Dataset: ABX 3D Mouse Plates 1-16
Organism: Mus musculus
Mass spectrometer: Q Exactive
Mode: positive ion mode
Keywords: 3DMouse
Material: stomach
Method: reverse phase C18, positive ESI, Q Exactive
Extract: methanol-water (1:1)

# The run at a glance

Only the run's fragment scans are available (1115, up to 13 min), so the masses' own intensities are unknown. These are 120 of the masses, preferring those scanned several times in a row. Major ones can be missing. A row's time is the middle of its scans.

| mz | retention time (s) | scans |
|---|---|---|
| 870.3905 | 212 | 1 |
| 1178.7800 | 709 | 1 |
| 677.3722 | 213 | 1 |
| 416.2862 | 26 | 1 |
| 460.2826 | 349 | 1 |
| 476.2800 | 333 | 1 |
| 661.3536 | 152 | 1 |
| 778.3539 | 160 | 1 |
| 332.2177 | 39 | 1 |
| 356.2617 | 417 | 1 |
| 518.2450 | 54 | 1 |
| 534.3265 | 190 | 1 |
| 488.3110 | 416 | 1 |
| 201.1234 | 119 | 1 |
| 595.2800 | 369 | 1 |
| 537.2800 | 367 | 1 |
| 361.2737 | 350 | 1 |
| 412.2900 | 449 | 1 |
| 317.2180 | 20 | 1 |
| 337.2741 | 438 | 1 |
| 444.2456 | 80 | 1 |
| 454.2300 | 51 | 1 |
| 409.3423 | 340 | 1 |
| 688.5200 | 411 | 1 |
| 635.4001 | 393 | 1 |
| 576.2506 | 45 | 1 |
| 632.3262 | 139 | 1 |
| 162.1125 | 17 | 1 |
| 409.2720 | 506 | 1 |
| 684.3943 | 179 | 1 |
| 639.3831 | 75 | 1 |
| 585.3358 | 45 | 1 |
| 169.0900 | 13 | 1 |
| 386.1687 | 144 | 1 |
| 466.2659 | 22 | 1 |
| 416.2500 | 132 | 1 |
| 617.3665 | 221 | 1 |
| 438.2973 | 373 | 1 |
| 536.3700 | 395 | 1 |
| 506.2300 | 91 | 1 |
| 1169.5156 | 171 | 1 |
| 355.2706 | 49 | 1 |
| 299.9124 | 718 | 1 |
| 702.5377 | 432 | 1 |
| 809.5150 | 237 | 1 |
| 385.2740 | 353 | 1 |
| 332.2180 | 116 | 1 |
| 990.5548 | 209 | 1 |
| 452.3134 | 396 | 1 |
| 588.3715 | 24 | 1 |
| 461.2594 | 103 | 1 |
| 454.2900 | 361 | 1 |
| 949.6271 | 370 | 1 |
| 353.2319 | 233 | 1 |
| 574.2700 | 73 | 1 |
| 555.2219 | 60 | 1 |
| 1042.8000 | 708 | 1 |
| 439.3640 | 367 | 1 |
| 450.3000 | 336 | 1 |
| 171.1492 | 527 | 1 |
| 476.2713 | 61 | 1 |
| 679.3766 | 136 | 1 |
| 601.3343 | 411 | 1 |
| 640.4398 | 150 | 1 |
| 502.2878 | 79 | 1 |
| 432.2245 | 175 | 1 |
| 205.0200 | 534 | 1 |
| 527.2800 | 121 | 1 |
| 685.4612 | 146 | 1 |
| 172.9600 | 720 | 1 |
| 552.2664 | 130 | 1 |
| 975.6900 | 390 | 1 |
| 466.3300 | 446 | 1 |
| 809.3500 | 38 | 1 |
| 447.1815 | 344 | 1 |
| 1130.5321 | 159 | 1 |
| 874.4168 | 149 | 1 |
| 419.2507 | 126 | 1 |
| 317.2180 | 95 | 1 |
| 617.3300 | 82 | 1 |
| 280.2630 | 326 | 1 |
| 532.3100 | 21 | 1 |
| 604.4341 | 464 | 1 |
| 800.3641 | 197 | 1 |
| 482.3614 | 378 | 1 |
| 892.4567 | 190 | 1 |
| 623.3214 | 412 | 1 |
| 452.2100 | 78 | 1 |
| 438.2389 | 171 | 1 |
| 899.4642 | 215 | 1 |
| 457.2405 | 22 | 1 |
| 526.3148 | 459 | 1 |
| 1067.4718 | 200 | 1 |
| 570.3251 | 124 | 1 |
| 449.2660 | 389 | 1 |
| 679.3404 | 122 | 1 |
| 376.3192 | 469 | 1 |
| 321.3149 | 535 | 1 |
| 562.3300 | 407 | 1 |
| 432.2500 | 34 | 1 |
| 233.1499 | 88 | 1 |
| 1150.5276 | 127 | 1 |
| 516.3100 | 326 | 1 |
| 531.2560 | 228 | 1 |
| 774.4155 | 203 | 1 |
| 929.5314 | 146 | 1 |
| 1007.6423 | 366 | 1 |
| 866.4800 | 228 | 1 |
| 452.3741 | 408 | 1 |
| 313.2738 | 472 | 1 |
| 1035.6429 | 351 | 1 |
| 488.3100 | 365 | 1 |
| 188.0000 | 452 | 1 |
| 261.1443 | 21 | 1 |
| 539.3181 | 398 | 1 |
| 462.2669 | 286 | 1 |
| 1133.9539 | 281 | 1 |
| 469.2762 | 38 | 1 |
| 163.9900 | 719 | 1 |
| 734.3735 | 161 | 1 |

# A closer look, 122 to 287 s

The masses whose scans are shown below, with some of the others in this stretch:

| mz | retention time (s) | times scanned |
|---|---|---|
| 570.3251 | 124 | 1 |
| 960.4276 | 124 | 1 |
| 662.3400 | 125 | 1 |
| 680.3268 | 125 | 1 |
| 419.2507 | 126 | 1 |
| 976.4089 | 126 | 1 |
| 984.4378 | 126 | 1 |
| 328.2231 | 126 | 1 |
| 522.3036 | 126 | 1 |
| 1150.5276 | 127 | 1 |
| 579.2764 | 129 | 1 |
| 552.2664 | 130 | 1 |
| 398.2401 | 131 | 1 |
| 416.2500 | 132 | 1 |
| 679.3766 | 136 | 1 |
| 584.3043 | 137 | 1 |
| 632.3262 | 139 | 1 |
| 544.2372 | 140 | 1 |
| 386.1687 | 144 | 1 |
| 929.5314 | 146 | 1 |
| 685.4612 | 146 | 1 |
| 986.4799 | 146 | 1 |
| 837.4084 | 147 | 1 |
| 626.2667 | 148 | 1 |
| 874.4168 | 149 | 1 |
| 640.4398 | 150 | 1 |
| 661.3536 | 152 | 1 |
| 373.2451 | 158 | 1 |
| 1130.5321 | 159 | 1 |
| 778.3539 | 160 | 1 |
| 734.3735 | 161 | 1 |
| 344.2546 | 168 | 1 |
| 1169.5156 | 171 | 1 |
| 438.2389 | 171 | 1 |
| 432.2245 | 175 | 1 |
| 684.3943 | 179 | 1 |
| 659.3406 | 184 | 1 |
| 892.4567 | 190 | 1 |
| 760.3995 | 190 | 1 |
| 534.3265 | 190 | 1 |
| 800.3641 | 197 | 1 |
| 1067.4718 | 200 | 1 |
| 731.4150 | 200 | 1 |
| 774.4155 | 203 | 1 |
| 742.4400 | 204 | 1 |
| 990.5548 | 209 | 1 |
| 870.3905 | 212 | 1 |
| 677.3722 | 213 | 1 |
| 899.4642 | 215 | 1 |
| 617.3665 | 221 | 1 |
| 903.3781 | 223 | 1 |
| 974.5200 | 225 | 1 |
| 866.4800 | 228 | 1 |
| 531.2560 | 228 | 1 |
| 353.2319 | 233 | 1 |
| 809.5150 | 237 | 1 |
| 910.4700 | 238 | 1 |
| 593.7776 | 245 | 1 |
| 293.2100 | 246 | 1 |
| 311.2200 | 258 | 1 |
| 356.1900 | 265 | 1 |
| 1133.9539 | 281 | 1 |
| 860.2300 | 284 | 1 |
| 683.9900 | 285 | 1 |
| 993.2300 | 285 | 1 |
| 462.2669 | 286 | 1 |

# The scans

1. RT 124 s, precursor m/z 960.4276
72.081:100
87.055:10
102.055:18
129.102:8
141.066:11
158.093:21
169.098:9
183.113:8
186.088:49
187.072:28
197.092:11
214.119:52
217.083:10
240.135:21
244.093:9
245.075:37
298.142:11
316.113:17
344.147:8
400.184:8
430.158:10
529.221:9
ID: C38H62N11O18+; most likely C38H61N11O18 as [M+H]+. No structure assigned.
Peak assignments: 72.081 = C4H10N+; 87.055 = C3H7N2O+; 102.055 = C4H8NO2+; 141.066 = C6H9N2O2+; 158.093 = C6H12N3O2+; 169.098 = C8H13N2O2+; 183.113 = C9H15N2O2+; 186.088 = C7H12N3O3+; 197.092 = C9H13N2O3+; 214.119 = C9H16N3O3+; 240.135 = C11H18N3O3+; 298.142 = C14H16N7O+; 344.147 = C15H18N7O3+

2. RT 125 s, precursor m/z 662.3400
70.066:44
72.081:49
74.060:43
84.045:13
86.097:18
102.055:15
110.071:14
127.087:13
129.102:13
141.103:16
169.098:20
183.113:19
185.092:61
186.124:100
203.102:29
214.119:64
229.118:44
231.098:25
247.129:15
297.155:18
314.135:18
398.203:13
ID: C27H48N7O12+; most likely C27H47N7O12 as [M+H]+. No structure assigned.
Ranked candidates for C27H47N7O12 [M+H]+: 0.20 CC(C)C(NC(=O)C(CCC(=O)O)NC(=O)C(NC(=O)C(NC(=O)C(NC(=O)C(N)CC(N)=O)C(C)C)C(C)O)C(C)O)C(=O)O (in silico); 0.80 none of these
Peak assignments: 70.066 = C4H8N+; 72.081 = C4H10N+; 74.060 = C3H8NO+; 84.045 = C4H6NO+; 86.097 = C5H12N+; 102.055 = C4H8NO2+; 110.071 = C5H8N3+; 127.087 = C6H11N2O+; 141.103 = C7H13N2O+; 169.098 = C8H13N2O2+; 183.113 = C9H15N2O2+; 185.092 = C8H13N2O3+; 186.124 = C8H16N3O2+; 203.102 = C8H15N2O4+; 214.119 = C9H16N3O3+; 229.118 = C10H17N2O4+; 247.129 = C10H19N2O5+

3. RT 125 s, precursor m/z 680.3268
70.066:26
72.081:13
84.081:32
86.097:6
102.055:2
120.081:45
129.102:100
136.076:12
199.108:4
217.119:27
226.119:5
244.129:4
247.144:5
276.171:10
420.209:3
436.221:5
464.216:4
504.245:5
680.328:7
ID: By mass alone: 136.076 C8H10NO+, 120.081 C8H10N+, 86.097 C5H12N+, 84.081 C5H10N+, 72.081 C4H10N+, 70.066 C4H8N+. Commonly read as 120.081 (phenylalanine immonium), 84.081 (lysine or pipecolate immonium), 70.066 (proline immonium), though other structures fit. No confident formula. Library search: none.

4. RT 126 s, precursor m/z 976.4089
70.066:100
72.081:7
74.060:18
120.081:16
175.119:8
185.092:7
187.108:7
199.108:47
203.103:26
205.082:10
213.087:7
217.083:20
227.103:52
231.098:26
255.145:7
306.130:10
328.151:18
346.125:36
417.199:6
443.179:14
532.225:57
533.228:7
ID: By mass alone: 120.081 C8H10N+, 74.060 C3H8NO+, 72.081 C4H10N+, 70.066 C4H8N+. Commonly read as 120.081 (phenylalanine immonium), 70.066 (proline immonium), though other structures fit. No confident formula. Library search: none.

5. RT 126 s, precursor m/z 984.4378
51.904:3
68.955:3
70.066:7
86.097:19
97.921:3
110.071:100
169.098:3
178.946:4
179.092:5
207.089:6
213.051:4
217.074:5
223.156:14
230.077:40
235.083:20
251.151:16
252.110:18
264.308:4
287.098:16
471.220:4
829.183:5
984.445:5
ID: By mass alone: 110.071 C5H8N3+, 86.097 C5H12N+, 70.066 C4H8N+. Commonly read as 110.071 (histidine immonium), 86.097 (leucine or isoleucine immonium), though other structures fit. No confident formula. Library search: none.

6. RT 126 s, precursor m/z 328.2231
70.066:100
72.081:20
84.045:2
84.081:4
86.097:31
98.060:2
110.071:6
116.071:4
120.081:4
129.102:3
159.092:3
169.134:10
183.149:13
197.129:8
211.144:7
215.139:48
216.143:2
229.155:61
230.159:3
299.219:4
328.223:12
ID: C16H30N3O4+; most likely C16H29N3O4 as [M+H]+. No structure assigned.
Ranked candidates for C16H29N3O4 [M+H]+: 0.28 Ile-Pro-Val, CCC(C)C(N)C(=O)N1CCCC1C(=O)NC(C(=O)O)C(C)C; 0.10 Leu-Pro-Val, CC(C)CC(N)C(=O)N1CCCC1C(=O)NC(C(=O)O)C(C)C; 0.03 CCC(C)C(NC(=O)C1CCCN1C(=O)C(N)C(C)C)C(=O)O; 0.59 none of these
Peak assignments: 70.066 = C4H8N+; 72.081 = C4H10N+; 86.097 = C5H12N+; 110.071 = C5H8N3+; 120.081 = C8H10N+; 169.134 = C9H17N2O+ (loss of C7H13NO3); 183.149 = C10H19N2O+ (loss of C6H11NO3); 197.129 = C10H17N2O2+ (loss of C6H13NO2); 211.144 = C11H19N2O2+ (loss of C5H11NO2); 215.139 = C10H19N2O3+ (loss of C6H11NO); 229.155 = C11H21N2O3+ (loss of C5H9NO); 328.223 = C16H30N3O4+ precursor

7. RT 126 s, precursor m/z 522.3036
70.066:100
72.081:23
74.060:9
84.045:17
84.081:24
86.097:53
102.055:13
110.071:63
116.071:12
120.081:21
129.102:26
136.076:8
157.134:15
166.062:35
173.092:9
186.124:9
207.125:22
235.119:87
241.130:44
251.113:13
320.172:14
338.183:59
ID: C24H40N7O6+; most likely C24H39N7O6 as [M+H]+. No structure assigned. Class: Polypeptides.
Peak assignments: 70.066 = C4H8N+; 72.081 = C4H10N+; 74.060 = C3H8NO+; 84.045 = C4H6NO+; 84.081 = C5H10N+; 86.097 = C5H12N+; 102.055 = C4H8NO2+; 110.071 = C5H8N3+; 116.071 = C5H10NO2+; 120.081 = C8H10N+; 136.076 = C8H10NO+; 157.134 = C8H17N2O+; 166.062 = C7H8N3O2+; 173.092 = C7H13N2O3+; 186.124 = C8H16N3O2+; 207.125 = C10H15N4O+; 235.119 = C11H15N4O2+; 241.130 = C10H17N4O3+; 251.113 = C11H15N4O3+; 320.172 = C15H22N5O3+; 338.183 = C15H24N5O4+ (loss of C9H16N2O2)

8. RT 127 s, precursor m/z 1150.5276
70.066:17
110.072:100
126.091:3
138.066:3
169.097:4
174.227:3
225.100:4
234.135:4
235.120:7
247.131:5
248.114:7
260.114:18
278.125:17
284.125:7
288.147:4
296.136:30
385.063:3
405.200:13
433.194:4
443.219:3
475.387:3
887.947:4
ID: Ion formula probably C51H72N15O16+.
Peak assignments: 70.066 = C4H8N+; 110.072 = C5H8N3+; 169.097 = C8H13N2O2+; 234.135 = C11H16N5O+; 235.120 = C11H15N4O2+; 247.131 = C11H15N6O+; 278.125 = C12H16N5O3+

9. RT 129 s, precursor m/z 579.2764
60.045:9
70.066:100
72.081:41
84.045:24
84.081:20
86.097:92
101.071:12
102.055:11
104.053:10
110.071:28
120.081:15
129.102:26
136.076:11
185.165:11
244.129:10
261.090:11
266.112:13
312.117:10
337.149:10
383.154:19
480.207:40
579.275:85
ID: Composition C26H39N6O9+; not identified further. Another ion of the same compound would help confirm this.
Peak assignments: 60.045 = C2H6NO+; 70.066 = C4H8N+; 72.081 = C4H10N+; 84.045 = C4H6NO+; 84.081 = C5H10N+; 86.097 = C5H12N+; 101.071 = C4H9N2O+; 102.055 = C4H8NO2+; 110.071 = C5H8N3+; 120.081 = C8H10N+; 136.076 = C8H10NO+; 185.165 = C10H21N2O+; 244.129 = C10H18N3O4+; 337.149 = C14H25O9+; 383.154 = C11H23N6O9+ (loss of C15H16); 480.207 = C21H30N5O8+ (loss of C5H9NO); 579.275 = C26H39N6O9+ precursor

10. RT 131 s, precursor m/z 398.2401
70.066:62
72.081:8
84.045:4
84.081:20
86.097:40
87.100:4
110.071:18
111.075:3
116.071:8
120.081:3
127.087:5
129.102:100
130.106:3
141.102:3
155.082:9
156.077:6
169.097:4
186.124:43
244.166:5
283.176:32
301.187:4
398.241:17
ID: C18H32N5O5+; most likely C18H31N5O5 as [M+H]+. No structure assigned. Class: Polypeptides.
Ranked candidates for C18H31N5O5 [M+H]+: 0.22 NCCCCC(NC(=O)CNC(=O)C1CCCN1)C(=O)N1CCCC1C(=O)O (in silico); 0.78 none of these
Peak assignments: 70.066 = C4H8N+; 72.081 = C4H10N+; 84.081 = C5H10N+; 86.097 = C5H12N+; 110.071 = C5H8N3+; 116.071 = C5H10NO2+; 127.087 = C6H11N2O+; 155.082 = C7H11N2O2+; 156.077 = C6H10N3O2+; 186.124 = C8H16N3O2+; 244.166 = C11H22N3O3+ (loss of C7H10N2O2); 283.176 = C13H23N4O3+ (loss of C5H9NO2); 301.187 = C13H25N4O4+ (loss of C5H7NO); 398.241 = C18H32N5O5+ precursor

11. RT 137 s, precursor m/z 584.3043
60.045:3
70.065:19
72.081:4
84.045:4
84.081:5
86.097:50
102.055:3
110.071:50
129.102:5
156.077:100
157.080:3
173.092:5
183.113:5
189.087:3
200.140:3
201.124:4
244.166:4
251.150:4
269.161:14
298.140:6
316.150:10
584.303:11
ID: Composition C25H42N7O9+; not identified further. Class: Polypeptides.
Peak assignments: 70.065 = C4H8N+; 84.081 = C5H10N+; 86.097 = C5H12N+; 110.071 = C5H8N3+; 156.077 = C6H10N3O2+; 173.092 = C7H13N2O3+; 183.113 = C9H15N2O2+; 201.124 = C9H17N2O3+; 251.150 = C12H19N4O2+; 298.140 = C13H20N3O5+; 584.303 = C25H42N7O9+ precursor

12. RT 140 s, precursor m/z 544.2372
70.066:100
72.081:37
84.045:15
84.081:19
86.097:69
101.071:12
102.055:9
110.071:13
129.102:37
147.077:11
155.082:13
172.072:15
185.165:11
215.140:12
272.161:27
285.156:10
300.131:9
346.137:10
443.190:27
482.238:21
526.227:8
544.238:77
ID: C24H35N5NaO8+; most likely C24H35N5O8 as [M+Na]+. No structure assigned. Class: Polypeptides. Another ion of the same compound would help confirm this.
Peak assignments: 70.066 = C4H8N+; 72.081 = C4H10N+; 84.045 = C4H6NO+; 84.081 = C5H10N+; 86.097 = C5H12N+; 101.071 = C4H9N2O+; 102.055 = C4H8NO2+; 110.071 = C5H8N3+; 147.077 = C5H11N2O3+; 155.082 = C7H11N2O2+; 172.072 = C6H10N3O3+; 185.165 = C10H21N2O+; 215.140 = C10H19N2O3+; 272.161 = C12H22N3O4+; 443.190 = C20H28N4NaO6+ (loss of C4H7NO2); 482.238 = C23H33N5NaO5+ (loss of CH2O3); 526.227 = C24H33N5NaO7+ (loss of H2O); 544.238 = C24H35N5NaO8+ precursor

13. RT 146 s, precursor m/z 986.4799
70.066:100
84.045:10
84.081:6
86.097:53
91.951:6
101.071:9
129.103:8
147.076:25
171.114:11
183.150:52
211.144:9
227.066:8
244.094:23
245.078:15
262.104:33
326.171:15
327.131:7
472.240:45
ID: By mass alone: 147.076 C5H11N2O3+, 101.071 C4H9N2O+, 86.097 C5H12N+, 84.081 C5H10N+, 84.045 C4H6NO+, 70.066 C4H8N+. Commonly read as 86.097 (leucine or isoleucine immonium), 70.066 (proline immonium), though other structures fit. No confident formula. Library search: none.

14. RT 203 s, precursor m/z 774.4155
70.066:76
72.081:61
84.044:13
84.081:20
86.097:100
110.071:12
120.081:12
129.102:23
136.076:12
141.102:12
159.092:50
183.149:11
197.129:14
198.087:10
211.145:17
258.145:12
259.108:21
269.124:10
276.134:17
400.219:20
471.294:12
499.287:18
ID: By mass alone: 159.092 C10H11N2+, 141.102 C7H13N2O+, 136.076 C8H10NO+, 120.081 C8H10N+, 110.071 C5H8N3+, 86.097 C5H12N+, 84.081 C5H10N+, 84.044 C4H6NO+, 72.081 C4H10N+, 70.066 C4H8N+. Commonly read as 159.092 (tryptophan immonium), 86.097 (leucine or isoleucine immonium), 84.081 (lysine or pipecolate immonium), though other structures fit. No confident formula. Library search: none.

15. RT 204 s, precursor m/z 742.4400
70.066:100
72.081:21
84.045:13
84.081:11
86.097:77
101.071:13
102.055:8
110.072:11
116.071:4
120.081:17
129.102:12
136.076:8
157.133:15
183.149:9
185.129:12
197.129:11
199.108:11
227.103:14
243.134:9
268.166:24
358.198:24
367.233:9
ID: By mass alone: 136.076 C8H10NO+, 120.081 C8H10N+, 102.055 C4H8NO2+, 101.071 C4H9N2O+, 86.097 C5H12N+, 84.081 C5H10N+, 84.045 C4H6NO+, 72.081 C4H10N+, 70.066 C4H8N+. Commonly read as 120.081 (phenylalanine immonium), 86.097 (leucine or isoleucine immonium), 70.066 (proline immonium), though other structures fit. No confident formula. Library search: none.

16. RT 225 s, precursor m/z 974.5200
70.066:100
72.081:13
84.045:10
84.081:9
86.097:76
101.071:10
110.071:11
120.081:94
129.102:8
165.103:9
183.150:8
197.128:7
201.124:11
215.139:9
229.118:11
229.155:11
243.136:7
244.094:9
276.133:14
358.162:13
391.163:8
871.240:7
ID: [M+H]+ of C46H71N9O14; a weak lead is Ovemotide, CC(C)CC(NC(=O)C(N)Cc1ccc(O)cc1)C(=O)NC(CCC(=O)O)C(=O)N1CCCC1C(=O)NCC(=O)N1CCCC1C(=O)NC(C(=O)NC(C(=O)NC(C(=O)O)C(C)C)C(C)O)C(C)C or something close to it.
Ranked candidates for C46H71N9O14 [M+H]+: 0.47 Ovemotide, CC(C)CC(NC(=O)C(N)Cc1ccc(O)cc1)C(=O)NC(CCC(=O)O)C(=O)N1CCCC1C(=O)NCC(=O)N1CCCC1C(=O)NC(C(=O)NC(C(=O)NC(C(=O)O)C(C)C)C(C)O)C(C)C; 0.53 none of these
Peak assignments: 70.066 = C4H8N+; 72.081 = C4H10N+; 84.045 = C4H6NO+; 84.081 = C5H10N+; 86.097 = C5H12N+; 101.071 = C4H9N2O+; 110.071 = C5H8N3+; 120.081 = C8H10N+; 165.103 = C9H13N2O+; 183.150 = C10H19N2O+; 197.128 = C10H17N2O2+; 201.124 = C9H17N2O3+; 215.139 = C10H19N2O3+; 229.118 = C10H17N2O4+; 229.155 = C11H21N2O3+; 243.136 = C12H15N6+

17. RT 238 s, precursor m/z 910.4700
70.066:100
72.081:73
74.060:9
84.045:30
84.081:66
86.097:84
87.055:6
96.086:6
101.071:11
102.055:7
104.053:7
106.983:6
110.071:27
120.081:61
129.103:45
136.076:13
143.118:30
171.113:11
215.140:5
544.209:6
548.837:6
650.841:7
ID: By mass alone: 143.118 C7H15N2O+, 136.076 C8H10NO+, 120.081 C8H10N+, 110.071 C5H8N3+, 102.055 C4H8NO2+, 101.071 C4H9N2O+, 87.055 C3H7N2O+, 86.097 C5H12N+, 84.081 C5H10N+, 84.045 C4H6NO+, 74.060 C3H8NO+, 72.081 C4H10N+, 70.066 C4H8N+. Commonly read as 120.081 (phenylalanine immonium), 110.071 (histidine immonium), 86.097 (leucine or isoleucine immonium), though other structures fit. No confident formula. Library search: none.

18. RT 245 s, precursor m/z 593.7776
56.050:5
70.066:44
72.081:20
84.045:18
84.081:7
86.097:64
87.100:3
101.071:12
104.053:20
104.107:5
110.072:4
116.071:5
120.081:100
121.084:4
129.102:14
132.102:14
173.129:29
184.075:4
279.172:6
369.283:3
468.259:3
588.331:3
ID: By mass alone: 132.102 C6H14NO2+, 120.081 C8H10N+, 104.107 C5H14NO+, 101.071 C4H9N2O+, 86.097 C5H12N+, 84.081 C5H10N+, 84.045 C4H6NO+, 72.081 C4H10N+, 70.066 C4H8N+, 56.050 C3H6N+. Commonly read as 120.081 (phenylalanine immonium), 84.045 (glutamate or glutamine fragment), 70.066 (proline immonium), though other structures fit. No confident formula. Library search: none.

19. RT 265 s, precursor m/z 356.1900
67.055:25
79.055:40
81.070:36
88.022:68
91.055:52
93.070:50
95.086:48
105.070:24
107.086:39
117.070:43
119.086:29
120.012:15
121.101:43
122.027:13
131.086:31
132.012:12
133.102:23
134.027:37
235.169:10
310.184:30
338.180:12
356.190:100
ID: Ion formula probably C18H30NO4S+.
Peak assignments: 67.055 = C5H7+; 79.055 = C6H7+; 81.070 = C6H9+; 88.022 = C3H6NS+; 91.055 = C7H7+; 93.070 = C7H9+; 95.086 = C7H11+; 105.070 = C8H9+; 107.086 = C8H11+; 117.070 = C9H9+; 119.086 = C9H11+; 120.012 = C3H6NO2S+; 121.101 = C9H13+; 122.027 = C3H8NO2S+; 131.086 = C10H11+; 132.012 = C4H6NO2S+; 133.102 = C10H13+; 134.027 = C4H8NO2S+; 235.169 = C15H23O2+ (loss of C3H7NO2S); 310.184 = C17H28NO2S+ (loss of CH2O2); 338.180 = C18H28NO3S+ (loss of H2O); 356.190 = C18H30NO4S+ precursor

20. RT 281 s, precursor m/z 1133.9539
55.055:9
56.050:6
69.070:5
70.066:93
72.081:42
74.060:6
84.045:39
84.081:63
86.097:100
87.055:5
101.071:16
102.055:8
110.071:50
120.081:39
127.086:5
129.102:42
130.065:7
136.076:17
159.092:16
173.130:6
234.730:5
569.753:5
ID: By mass alone: 159.092 C10H11N2+, 136.076 C8H10NO+, 130.065 C9H8N+, 120.081 C8H10N+, 110.071 C5H8N3+, 102.055 C4H8NO2+, 101.071 C4H9N2O+, 86.097 C5H12N+, 84.081 C5H10N+, 84.045 C4H6NO+, 74.060 C3H8NO+, 72.081 C4H10N+, 70.066 C4H8N+, 56.050 C3H6N+, 55.055 C4H7+. Commonly read as 159.092 (tryptophan immonium), 136.076 (tyrosine immonium), 120.081 (phenylalanine immonium), though other structures fit. No confident formula. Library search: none.

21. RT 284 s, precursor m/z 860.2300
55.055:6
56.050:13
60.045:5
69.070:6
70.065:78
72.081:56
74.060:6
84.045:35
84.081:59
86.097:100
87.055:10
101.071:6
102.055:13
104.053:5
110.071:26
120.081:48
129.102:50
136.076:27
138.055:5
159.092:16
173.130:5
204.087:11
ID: By mass alone: 159.092 C10H11N2+, 138.055 C7H8NO2+, 136.076 C8H10NO+, 120.081 C8H10N+, 110.071 C5H8N3+, 102.055 C4H8NO2+, 101.071 C4H9N2O+, 87.055 C3H7N2O+, 86.097 C5H12N+, 84.081 C5H10N+, 84.045 C4H6NO+, 74.060 C3H8NO+, 72.081 C4H10N+, 70.065 C4H8N+, 69.070 C5H9+, 60.045 C2H6NO+, 56.050 C3H6N+, 55.055 C4H7+. Commonly read as 159.092 (tryptophan immonium), 136.076 (tyrosine immonium), 120.081 (phenylalanine immonium), though other structures fit. No confident formula. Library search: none.

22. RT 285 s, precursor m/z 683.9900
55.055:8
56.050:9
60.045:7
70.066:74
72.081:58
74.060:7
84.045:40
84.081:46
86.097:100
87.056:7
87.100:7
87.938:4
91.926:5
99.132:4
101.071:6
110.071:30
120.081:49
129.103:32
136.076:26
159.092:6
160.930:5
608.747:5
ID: By mass alone: 159.092 C10H11N2+, 120.081 C8H10N+, 110.071 C5H8N3+, 101.071 C4H9N2O+, 87.056 C3H7N2O+, 86.097 C5H12N+, 84.081 C5H10N+, 84.045 C4H6NO+, 74.060 C3H8NO+, 72.081 C4H10N+, 70.066 C4H8N+, 60.045 C2H6NO+, 56.050 C3H6N+, 55.055 C4H7+. Commonly read as 120.081 (phenylalanine immonium), 110.071 (histidine immonium), 86.097 (leucine or isoleucine immonium), though other structures fit. No confident formula. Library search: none.

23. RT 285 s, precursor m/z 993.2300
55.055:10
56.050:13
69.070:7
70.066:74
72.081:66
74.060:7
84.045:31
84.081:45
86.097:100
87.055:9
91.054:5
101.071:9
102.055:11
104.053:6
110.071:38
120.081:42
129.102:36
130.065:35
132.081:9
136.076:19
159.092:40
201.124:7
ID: By mass alone: 159.092 C10H11N2+, 136.076 C8H10NO+, 132.081 C9H10N+, 130.065 C9H8N+, 120.081 C8H10N+, 110.071 C5H8N3+, 102.055 C4H8NO2+, 101.071 C4H9N2O+, 87.055 C3H7N2O+, 86.097 C5H12N+, 84.081 C5H10N+, 84.045 C4H6NO+, 74.060 C3H8NO+, 72.081 C4H10N+, 70.066 C4H8N+, 69.070 C5H9+, 56.050 C3H6N+, 55.055 C4H7+. Commonly read as 159.092 (tryptophan immonium), 136.076 (tyrosine immonium), 130.065 (indole methylene), though other structures fit. No confident formula. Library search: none.

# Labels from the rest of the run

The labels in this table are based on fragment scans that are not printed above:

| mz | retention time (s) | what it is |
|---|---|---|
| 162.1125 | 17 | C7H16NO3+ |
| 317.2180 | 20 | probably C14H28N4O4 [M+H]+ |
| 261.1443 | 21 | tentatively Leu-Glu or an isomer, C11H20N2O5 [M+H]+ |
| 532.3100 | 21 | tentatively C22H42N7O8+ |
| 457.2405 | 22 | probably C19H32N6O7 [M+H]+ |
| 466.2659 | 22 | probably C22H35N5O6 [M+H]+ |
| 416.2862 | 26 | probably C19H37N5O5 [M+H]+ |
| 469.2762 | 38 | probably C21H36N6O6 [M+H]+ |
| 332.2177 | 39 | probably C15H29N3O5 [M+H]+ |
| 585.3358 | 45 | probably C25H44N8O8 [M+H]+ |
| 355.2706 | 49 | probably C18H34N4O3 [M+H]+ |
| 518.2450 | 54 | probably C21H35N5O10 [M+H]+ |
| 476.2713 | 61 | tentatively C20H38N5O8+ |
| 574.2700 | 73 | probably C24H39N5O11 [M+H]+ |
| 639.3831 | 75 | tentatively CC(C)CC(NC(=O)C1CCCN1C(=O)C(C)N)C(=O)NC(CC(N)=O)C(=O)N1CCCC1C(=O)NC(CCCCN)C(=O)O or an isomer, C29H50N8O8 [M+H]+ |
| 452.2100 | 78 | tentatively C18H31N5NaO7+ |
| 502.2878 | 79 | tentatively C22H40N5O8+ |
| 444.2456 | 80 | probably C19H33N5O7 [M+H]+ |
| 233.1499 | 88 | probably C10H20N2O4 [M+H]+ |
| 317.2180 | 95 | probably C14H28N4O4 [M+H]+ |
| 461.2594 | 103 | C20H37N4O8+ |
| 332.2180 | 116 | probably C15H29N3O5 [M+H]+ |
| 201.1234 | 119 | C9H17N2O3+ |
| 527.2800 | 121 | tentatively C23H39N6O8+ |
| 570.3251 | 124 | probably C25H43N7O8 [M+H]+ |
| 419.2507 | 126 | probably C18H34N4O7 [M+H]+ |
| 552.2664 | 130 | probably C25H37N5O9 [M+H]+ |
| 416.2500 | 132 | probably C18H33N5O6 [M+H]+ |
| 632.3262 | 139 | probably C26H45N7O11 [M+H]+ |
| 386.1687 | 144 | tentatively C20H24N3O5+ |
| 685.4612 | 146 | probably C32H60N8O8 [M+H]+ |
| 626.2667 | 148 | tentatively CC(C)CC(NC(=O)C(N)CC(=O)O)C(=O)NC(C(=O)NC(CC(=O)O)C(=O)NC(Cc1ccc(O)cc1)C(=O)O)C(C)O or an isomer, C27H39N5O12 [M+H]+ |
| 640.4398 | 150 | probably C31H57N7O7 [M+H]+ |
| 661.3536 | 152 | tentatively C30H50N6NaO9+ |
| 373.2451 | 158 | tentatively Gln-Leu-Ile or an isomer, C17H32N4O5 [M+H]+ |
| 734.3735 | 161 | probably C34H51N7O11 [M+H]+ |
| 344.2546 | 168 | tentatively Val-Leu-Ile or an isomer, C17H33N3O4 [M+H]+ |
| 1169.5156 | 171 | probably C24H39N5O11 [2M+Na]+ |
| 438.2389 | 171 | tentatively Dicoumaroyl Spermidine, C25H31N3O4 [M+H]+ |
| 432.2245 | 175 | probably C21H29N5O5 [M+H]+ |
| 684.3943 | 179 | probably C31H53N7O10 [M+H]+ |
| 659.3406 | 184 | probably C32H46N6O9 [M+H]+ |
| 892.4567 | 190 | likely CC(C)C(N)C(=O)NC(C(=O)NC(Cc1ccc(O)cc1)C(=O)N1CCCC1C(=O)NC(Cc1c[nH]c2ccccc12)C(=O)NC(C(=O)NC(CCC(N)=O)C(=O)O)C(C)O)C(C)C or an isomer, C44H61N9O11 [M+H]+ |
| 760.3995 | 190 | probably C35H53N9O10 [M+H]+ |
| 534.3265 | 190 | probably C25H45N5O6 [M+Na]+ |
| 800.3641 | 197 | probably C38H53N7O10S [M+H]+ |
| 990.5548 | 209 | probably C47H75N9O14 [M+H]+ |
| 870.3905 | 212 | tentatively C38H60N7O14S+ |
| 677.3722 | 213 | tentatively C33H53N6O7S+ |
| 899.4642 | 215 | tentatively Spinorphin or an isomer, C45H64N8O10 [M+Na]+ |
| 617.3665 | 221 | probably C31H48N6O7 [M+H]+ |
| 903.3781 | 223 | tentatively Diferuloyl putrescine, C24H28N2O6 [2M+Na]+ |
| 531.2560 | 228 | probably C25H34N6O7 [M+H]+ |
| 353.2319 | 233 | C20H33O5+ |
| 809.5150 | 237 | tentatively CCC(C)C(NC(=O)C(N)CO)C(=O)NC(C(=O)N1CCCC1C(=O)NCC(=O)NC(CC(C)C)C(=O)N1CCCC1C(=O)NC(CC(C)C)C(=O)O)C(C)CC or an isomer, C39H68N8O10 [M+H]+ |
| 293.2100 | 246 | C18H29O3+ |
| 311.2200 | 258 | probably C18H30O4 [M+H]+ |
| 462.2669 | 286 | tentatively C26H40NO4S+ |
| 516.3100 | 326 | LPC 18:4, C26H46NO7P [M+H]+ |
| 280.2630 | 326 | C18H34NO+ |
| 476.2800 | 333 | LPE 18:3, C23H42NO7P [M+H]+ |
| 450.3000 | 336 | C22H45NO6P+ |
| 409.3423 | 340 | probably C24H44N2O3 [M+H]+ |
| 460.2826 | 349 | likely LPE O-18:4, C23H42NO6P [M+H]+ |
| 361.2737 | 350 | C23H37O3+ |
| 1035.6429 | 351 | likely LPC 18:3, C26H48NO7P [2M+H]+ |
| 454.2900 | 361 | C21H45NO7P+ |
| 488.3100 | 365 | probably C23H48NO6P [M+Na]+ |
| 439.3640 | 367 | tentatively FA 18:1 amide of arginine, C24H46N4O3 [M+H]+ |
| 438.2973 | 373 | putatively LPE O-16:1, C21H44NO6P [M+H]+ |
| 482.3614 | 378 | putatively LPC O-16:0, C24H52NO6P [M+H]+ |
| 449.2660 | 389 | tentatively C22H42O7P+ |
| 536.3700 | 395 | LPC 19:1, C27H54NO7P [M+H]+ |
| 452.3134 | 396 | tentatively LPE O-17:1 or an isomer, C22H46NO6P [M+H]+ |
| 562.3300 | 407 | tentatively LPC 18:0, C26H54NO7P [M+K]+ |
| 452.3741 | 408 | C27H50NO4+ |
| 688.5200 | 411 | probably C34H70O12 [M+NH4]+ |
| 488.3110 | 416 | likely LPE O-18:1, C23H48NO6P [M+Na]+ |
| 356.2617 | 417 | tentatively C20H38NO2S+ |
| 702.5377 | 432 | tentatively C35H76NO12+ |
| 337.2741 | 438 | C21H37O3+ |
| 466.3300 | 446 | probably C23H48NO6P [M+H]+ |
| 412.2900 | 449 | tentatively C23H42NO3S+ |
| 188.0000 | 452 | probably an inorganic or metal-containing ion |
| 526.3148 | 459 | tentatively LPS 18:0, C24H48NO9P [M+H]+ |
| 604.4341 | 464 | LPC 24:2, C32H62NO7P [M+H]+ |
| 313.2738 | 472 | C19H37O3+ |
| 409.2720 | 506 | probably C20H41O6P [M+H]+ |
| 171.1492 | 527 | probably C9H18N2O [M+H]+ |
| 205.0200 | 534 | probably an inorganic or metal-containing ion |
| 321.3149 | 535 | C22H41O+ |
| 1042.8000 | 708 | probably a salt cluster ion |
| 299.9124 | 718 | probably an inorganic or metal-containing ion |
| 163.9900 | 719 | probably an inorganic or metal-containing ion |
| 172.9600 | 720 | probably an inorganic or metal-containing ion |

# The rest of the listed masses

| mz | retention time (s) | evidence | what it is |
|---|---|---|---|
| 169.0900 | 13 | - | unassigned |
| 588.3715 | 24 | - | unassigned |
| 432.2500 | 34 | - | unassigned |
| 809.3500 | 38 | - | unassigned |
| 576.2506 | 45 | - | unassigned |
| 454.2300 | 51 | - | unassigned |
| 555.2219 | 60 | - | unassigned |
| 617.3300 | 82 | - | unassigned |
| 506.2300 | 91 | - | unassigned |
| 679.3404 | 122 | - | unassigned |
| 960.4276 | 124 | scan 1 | probably C38H61N11O18 [M+H]+ |
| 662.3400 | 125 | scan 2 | probably C27H47N7O12 [M+H]+ |
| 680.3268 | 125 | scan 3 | unassigned |
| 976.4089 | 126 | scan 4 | unassigned |
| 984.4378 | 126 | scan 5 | unassigned |
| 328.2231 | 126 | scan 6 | probably C16H29N3O4 [M+H]+ |
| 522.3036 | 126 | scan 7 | probably C24H39N7O6 [M+H]+ |
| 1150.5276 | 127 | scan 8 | tentatively C51H72N15O16+ |
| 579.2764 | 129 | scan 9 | probably C26H39N6O9+ |
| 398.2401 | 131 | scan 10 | probably C18H31N5O5 [M+H]+ |
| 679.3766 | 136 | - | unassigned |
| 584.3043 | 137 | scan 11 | C25H42N7O9+ |
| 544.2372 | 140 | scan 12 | probably C24H35N5O8 [M+Na]+ |
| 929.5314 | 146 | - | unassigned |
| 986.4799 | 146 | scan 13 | unassigned |
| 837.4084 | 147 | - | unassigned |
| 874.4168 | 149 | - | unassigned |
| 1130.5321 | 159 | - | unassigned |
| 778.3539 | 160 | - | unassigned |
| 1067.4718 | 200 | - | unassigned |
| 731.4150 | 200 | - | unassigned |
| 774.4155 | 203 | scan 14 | unassigned |
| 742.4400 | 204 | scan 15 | unassigned |
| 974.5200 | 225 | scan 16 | tentatively Ovemotide or an isomer, C46H71N9O14 [M+H]+ |
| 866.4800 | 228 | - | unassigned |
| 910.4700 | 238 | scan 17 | unassigned |
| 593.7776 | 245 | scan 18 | unassigned |
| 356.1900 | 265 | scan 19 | tentatively C18H30NO4S+ |
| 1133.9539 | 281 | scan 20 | unassigned |
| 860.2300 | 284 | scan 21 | unassigned |
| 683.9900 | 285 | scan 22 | unassigned |
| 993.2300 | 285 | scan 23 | unassigned |
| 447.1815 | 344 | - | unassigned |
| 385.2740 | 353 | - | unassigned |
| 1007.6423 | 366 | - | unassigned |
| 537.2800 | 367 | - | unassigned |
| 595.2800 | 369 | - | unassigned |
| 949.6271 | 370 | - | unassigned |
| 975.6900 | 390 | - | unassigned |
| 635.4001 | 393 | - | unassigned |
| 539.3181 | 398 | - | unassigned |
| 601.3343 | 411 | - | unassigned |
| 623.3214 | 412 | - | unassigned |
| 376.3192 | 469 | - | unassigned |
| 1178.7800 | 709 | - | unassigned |